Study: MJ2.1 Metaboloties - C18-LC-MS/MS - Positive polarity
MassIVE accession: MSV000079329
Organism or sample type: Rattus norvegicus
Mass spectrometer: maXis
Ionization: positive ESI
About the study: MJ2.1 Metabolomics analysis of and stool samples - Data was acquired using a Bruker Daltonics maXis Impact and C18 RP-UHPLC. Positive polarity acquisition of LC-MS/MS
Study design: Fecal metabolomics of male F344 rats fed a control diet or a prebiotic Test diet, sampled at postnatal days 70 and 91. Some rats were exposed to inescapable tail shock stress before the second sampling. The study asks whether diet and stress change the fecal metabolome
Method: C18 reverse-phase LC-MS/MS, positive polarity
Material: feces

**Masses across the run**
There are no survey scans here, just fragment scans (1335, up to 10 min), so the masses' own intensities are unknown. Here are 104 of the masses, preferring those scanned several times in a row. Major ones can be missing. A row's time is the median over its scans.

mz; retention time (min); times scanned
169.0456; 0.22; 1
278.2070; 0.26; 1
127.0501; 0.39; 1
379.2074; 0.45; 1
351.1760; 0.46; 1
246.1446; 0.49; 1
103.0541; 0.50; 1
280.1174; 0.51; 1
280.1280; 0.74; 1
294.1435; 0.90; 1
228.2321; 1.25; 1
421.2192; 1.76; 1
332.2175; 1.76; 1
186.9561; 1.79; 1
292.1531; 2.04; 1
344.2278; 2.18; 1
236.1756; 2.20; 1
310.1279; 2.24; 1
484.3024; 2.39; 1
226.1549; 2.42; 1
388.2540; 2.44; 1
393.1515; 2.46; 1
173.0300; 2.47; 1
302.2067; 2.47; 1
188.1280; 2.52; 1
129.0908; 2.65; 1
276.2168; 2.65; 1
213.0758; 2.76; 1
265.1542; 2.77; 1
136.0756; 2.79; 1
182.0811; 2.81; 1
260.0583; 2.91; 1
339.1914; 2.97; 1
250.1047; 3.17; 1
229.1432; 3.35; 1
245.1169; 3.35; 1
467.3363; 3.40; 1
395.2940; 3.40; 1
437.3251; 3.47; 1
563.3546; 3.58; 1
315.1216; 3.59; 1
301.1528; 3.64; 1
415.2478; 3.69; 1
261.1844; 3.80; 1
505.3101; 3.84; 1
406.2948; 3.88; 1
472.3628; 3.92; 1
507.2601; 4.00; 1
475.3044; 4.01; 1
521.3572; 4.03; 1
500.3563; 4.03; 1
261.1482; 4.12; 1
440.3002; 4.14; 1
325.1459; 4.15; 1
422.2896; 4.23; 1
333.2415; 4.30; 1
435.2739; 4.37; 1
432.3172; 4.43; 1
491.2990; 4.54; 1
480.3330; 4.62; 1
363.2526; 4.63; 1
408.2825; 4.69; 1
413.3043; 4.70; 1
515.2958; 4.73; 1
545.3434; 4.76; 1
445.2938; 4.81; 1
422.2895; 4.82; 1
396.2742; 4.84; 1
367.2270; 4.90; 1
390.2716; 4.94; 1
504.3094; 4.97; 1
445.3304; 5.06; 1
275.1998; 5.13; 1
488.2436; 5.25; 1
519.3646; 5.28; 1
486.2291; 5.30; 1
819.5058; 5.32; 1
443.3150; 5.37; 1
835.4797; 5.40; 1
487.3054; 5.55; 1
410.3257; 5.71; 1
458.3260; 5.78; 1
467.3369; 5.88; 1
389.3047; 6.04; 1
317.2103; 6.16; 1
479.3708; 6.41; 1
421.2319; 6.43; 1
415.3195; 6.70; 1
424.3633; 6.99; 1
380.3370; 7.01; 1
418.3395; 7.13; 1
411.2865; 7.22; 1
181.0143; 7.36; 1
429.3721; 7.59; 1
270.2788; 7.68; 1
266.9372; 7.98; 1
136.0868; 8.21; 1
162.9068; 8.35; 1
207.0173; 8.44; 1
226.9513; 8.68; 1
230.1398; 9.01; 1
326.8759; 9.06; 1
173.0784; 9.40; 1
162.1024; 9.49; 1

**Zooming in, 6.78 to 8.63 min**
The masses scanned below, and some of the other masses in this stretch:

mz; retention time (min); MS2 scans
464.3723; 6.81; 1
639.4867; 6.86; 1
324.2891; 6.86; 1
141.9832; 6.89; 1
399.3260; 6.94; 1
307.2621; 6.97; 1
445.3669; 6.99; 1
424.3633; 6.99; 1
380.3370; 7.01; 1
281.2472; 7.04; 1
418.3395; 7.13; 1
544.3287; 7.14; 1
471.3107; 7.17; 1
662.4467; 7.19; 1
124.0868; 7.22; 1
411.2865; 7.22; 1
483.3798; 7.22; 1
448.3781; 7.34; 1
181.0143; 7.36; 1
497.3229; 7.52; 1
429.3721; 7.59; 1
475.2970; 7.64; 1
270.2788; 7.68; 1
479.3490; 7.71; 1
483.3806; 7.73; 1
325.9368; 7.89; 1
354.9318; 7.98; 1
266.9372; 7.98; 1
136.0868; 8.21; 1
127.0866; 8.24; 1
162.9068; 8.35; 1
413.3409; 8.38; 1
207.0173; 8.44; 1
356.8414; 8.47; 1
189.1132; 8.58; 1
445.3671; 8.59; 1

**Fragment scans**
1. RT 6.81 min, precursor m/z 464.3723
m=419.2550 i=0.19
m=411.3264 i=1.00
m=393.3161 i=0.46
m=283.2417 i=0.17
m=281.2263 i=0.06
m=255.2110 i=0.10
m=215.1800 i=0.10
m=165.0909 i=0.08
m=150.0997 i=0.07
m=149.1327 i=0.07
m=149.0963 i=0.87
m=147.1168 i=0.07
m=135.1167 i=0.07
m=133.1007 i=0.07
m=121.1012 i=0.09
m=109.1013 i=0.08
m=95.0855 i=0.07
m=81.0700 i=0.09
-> Ion C28H50NO4+, likely [M+NH4]+ of C28H46O4; structure open.
Fragment ions:
  411.3264 = C28H43O2+ loss of 2 H2O + NH3
  393.3161 = C28H41O+
  255.2110 = C19H27+
  215.1800 = C16H23+
  165.0909 = C10H13O2+
  149.1327 = C11H17+
  149.0963 = C10H13O+
  147.1168 = C11H15+
  135.1167 = C10H15+
  133.1007 = C10H13+
  121.1012 = C9H13+
  109.1013 = C8H13+
  95.0855 = C7H11+
  81.0700 = C6H9+

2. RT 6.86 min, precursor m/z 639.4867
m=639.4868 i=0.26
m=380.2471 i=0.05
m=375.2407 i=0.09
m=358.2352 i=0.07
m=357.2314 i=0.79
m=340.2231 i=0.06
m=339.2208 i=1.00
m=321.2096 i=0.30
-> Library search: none. Tentative formulas, best first: C34H73O6P2+ 0.37.

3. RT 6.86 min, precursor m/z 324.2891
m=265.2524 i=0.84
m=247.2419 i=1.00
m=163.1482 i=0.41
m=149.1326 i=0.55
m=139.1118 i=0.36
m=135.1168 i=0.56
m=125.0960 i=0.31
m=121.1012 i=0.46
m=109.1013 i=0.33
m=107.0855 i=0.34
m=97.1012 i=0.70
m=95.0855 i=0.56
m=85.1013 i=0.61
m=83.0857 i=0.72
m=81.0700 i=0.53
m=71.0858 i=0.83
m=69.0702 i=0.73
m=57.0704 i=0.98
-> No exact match. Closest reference: FA 18:1 amide ([M+H]+ 282.2791), shifted by +42.0106 (+C2H2O). (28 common, 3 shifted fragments) So [M+H]+ of C20H37NO2. Suggests an acetyl group added. The formula is firmer than the structure.
Fragment ions:
  265.2524 = C18H33O+ loss of C2H5NO
  247.2419 = C18H31+ loss of C2H7NO2
  163.1482 = C12H19+
  149.1326 = C11H17+
  139.1118 = C9H15O+
  135.1168 = C10H15+
  125.0960 = C8H13O+
  121.1012 = C9H13+
  109.1013 = C8H13+
  107.0855 = C8H11+
  97.1012 = C7H13+
  95.0855 = C7H11+
  85.1013 = C6H13+
  83.0857 = C6H11+
  81.0700 = C6H9+
  71.0858 = C5H11+
  69.0702 = C5H9+
  57.0704 = C4H9+

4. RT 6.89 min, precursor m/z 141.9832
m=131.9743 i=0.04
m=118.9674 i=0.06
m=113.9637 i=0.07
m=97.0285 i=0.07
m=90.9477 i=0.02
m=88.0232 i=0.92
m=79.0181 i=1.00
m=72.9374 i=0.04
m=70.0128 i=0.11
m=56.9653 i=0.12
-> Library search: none. No confident formula. Fragments with one fitting formula: 79.0181 C5H3O+.

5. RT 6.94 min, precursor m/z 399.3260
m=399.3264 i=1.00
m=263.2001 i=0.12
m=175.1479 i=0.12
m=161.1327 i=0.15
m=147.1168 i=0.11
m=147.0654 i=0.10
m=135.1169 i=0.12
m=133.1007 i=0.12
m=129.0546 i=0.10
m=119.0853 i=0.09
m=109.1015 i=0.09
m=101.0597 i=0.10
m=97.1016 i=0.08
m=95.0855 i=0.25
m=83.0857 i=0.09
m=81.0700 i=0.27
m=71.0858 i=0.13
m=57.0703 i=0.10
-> Ion formula probably C27H43O2+. Class: Steroids and steroid derivatives.
Fragment ions:
  399.3264 = C27H43O2+ (precursor)
  263.2001 = C17H27O2+
  175.1479 = C13H19+
  161.1327 = C12H17+
  147.1168 = C11H15+
  135.1169 = C10H15+
  133.1007 = C10H13+
  119.0853 = C9H11+
  109.1015 = C8H13+
  101.0597 = C5H9O2+
  97.1016 = C7H13+
  95.0855 = C7H11+
  83.0857 = C6H11+
  81.0700 = C6H9+
  71.0858 = C5H11+
  57.0703 = C4H9+
Ranked candidates:
  COC(=O)CCCCC(C)C1CCC2C3CC=C4CC(O)CCC4(C)C3CCC12C as [M+H-H2O]+, p=0.11
  3-hydroxy-5-cholestenoic acid, CC(CCCC(C)C1CCC2C3CC=C4CC(O)CCC4(C)C3CCC12C)C(=O)O as [M+H-H2O]+, p=0.08
  C=CCOC(=O)CCC(C)C1CCC2C3CCC4CC(O)CCC4(C)C3CCC12C as [M+H-H2O]+, p=0.06
  C=CCC1CC2CC=CCC2(C)C2CCC3(C)C(C(C)CCC(=O)O)CCC3C12 as [M+H]+, p=0.05
  other, p=0.70

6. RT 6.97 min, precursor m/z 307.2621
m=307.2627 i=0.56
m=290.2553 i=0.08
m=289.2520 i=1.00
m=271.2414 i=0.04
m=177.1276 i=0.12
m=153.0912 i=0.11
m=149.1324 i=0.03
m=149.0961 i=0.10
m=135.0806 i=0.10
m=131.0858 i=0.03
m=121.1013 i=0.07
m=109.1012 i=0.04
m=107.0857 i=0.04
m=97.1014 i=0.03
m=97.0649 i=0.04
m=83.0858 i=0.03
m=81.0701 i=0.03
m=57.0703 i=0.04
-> Ion C20H35O2+, likely [M+H]+ of C20H34O2; structure open.
Fragment ions:
  307.2627 = C20H35O2+ (precursor)
  289.2520 = C20H33O+ loss of H2O
  177.1276 = C12H17O+
  153.0912 = C9H13O2+
  149.0961 = C10H13O+
  135.0806 = C9H11O+
  121.1013 = C9H13+
  57.0703 = C4H9+

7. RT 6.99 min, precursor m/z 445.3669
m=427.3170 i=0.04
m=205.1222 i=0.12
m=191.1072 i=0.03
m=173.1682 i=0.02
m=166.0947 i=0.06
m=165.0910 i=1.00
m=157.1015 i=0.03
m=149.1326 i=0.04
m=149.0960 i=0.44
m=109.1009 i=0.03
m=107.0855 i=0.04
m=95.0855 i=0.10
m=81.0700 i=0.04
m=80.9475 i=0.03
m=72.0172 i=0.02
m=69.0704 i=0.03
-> Composition C29H49O3+; not identified further.
Fragment ions:
  205.1222 = C13H17O2+
  165.0910 = C10H13O2+
  149.0960 = C10H13O+
  95.0855 = C7H11+

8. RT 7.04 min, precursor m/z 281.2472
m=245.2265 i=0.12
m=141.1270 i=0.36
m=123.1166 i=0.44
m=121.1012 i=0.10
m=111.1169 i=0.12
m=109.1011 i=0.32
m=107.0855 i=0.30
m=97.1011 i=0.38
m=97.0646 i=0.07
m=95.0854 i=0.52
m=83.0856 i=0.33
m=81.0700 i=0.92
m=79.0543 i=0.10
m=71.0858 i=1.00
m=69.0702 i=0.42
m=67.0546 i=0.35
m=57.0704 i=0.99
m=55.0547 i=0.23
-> Composition C18H33O2+; not identified further.
Fragment ions:
  245.2265 = C18H29+ loss of 2 H2O
  141.1270 = C9H17O+
  123.1166 = C9H15+
  121.1012 = C9H13+
  111.1169 = C8H15+
  109.1011 = C8H13+
  107.0855 = C8H11+
  97.1011 = C7H13+
  97.0646 = C6H9O+
  95.0854 = C7H11+
  83.0856 = C6H11+
  81.0700 = C6H9+
  79.0543 = C6H7+
  71.0858 = C5H11+
  69.0702 = C5H9+
  67.0546 = C5H7+
  57.0704 = C4H9+
  55.0547 = C4H7+

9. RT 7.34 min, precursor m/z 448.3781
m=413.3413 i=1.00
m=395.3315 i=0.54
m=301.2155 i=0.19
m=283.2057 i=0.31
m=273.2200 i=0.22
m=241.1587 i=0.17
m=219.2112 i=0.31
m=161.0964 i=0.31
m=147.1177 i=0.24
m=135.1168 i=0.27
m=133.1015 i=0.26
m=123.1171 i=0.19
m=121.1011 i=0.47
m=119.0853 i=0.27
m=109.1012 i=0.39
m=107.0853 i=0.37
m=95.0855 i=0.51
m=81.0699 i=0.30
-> Ion C28H50NO3+, likely [M+NH4]+ of C28H46O3; structure open.
Fragment ions:
  413.3413 = C28H45O2+ loss of H2O + NH3
  395.3315 = C28H43O+ loss of 2 H2O + NH3
  273.2200 = C19H29O+
  241.1587 = C17H21O+
  219.2112 = C16H27+
  161.0964 = C11H13O+
  147.1177 = C11H15+
  135.1168 = C10H15+
  133.1015 = C10H13+
  123.1171 = C9H15+
  121.1011 = C9H13+
  119.0853 = C9H11+
  109.1012 = C8H13+
  107.0853 = C8H11+
  95.0855 = C7H11+
  81.0699 = C6H9+
Ranked candidates for C28H46O3 [M+NH4]+:
  CC(C)CCCC(C)C1CC=C2C(=O)CCC3C(C)C(O)CCC3(C)C(=O)CCC21C, p=0.07
  4alpha-carboxy-5alpha-cholest-8-ene-3beta-ol, CC(C)CCCC(C)C1CCC2C3=C(CCC21C)C1(C)CCC(O)C(C(=O)O)C1CC3, p=0.04
  C=C1C(=CC=C2CCCC3(C)C2CCC3C(C)CCCC(C)(C)O)CC(O)CC1CO, p=0.04
  other, p=0.85

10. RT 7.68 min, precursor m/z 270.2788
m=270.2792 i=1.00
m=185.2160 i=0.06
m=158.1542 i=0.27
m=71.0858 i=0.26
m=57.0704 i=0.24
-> Ion C17H36NO+, likely [M+H]+ of C17H35NO; structure open.
Fragment ions:
  270.2792 = C17H36NO+ (precursor)
  158.1542 = C9H20NO+
  71.0858 = C5H11+
  57.0704 = C4H9+
Ranked candidates for C17H35NO [M+H]+:
  N,N-bis(2-ethylhexyl)formamide, CCCCC(CC)CN(C=O)CC(CC)CCCC, p=0.28
  N,N-dioctylformamide, CCCCCCCCN(C=O)CCCCCCCC, p=0.06
  N-octylnonanamide, CCCCCCCCNC(=O)CCCCCCCC, p=0.04
  other, p=0.62

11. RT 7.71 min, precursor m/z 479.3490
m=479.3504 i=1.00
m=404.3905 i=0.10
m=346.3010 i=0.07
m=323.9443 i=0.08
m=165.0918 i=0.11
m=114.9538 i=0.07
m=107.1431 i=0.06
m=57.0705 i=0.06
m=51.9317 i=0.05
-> Ion formula probably C30H48NaO3+.

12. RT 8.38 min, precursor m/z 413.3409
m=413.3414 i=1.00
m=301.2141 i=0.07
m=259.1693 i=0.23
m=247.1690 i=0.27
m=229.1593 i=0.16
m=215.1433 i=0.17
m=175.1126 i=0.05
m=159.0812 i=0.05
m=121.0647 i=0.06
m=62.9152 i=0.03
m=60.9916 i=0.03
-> Composition C28H45O2+; not identified further.
Fragment ions:
  413.3414 = C28H45O2+ (precursor)
  259.1693 = C17H23O2+
  247.1690 = C16H23O2+
  229.1593 = C16H21O+
  215.1433 = C15H19O+
  175.1126 = C12H15O+
  159.0812 = C11H11O+
  121.0647 = C8H9O+

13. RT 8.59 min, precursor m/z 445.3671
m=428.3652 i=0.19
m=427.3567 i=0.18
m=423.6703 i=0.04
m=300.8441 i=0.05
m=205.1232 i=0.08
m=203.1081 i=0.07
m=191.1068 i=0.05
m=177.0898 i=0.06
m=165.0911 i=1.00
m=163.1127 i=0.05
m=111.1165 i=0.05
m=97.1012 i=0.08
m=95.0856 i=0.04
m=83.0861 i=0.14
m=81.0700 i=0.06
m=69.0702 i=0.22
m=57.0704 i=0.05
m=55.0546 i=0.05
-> Composition C29H49O3+; not identified further.
Fragment ions:
  428.3652 = C29H48O2+•
  427.3567 = C29H47O2+ loss of H2O
  205.1232 = C13H17O2+
  191.1068 = C12H15O2+
  165.0911 = C10H13O2+
  111.1165 = C8H15+
  97.1012 = C7H13+
  95.0856 = C7H11+
  83.0861 = C6H11+
  81.0700 = C6H9+
  69.0702 = C5H9+
  57.0704 = C4H9+
  55.0546 = C4H7+

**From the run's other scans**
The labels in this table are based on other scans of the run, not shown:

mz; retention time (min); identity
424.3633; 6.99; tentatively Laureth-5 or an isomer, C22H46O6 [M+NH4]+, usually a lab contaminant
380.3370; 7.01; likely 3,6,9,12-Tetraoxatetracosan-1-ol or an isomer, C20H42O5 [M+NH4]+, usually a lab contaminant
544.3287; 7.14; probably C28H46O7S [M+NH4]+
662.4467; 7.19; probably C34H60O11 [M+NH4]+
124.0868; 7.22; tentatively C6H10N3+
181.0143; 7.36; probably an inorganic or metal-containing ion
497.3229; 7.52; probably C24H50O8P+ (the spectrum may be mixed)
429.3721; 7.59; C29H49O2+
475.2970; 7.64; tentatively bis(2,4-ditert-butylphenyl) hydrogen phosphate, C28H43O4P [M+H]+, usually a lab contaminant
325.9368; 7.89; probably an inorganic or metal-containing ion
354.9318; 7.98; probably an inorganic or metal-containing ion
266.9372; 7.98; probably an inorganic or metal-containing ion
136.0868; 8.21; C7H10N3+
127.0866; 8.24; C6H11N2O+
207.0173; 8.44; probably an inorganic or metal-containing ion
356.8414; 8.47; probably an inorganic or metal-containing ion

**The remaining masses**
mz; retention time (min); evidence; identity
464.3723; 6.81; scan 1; probably C28H46O4 [M+NH4]+
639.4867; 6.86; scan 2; unlabelled
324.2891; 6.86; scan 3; probably C20H37NO2 [M+H]+
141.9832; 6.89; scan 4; unlabelled
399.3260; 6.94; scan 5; tentatively C27H43O2+
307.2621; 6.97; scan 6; probably C20H34O2 [M+H]+
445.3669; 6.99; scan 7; C29H49O3+
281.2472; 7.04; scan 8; C18H33O2+
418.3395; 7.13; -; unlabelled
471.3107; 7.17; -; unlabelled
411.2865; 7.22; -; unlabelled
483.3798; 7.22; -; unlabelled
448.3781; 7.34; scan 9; probably C28H46O3 [M+NH4]+
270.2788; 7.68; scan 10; probably C17H35NO [M+H]+
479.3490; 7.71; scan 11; tentatively C30H48NaO3+
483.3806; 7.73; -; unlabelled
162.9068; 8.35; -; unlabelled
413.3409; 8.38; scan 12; C28H45O2+
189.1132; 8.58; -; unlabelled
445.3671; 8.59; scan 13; C29H49O3+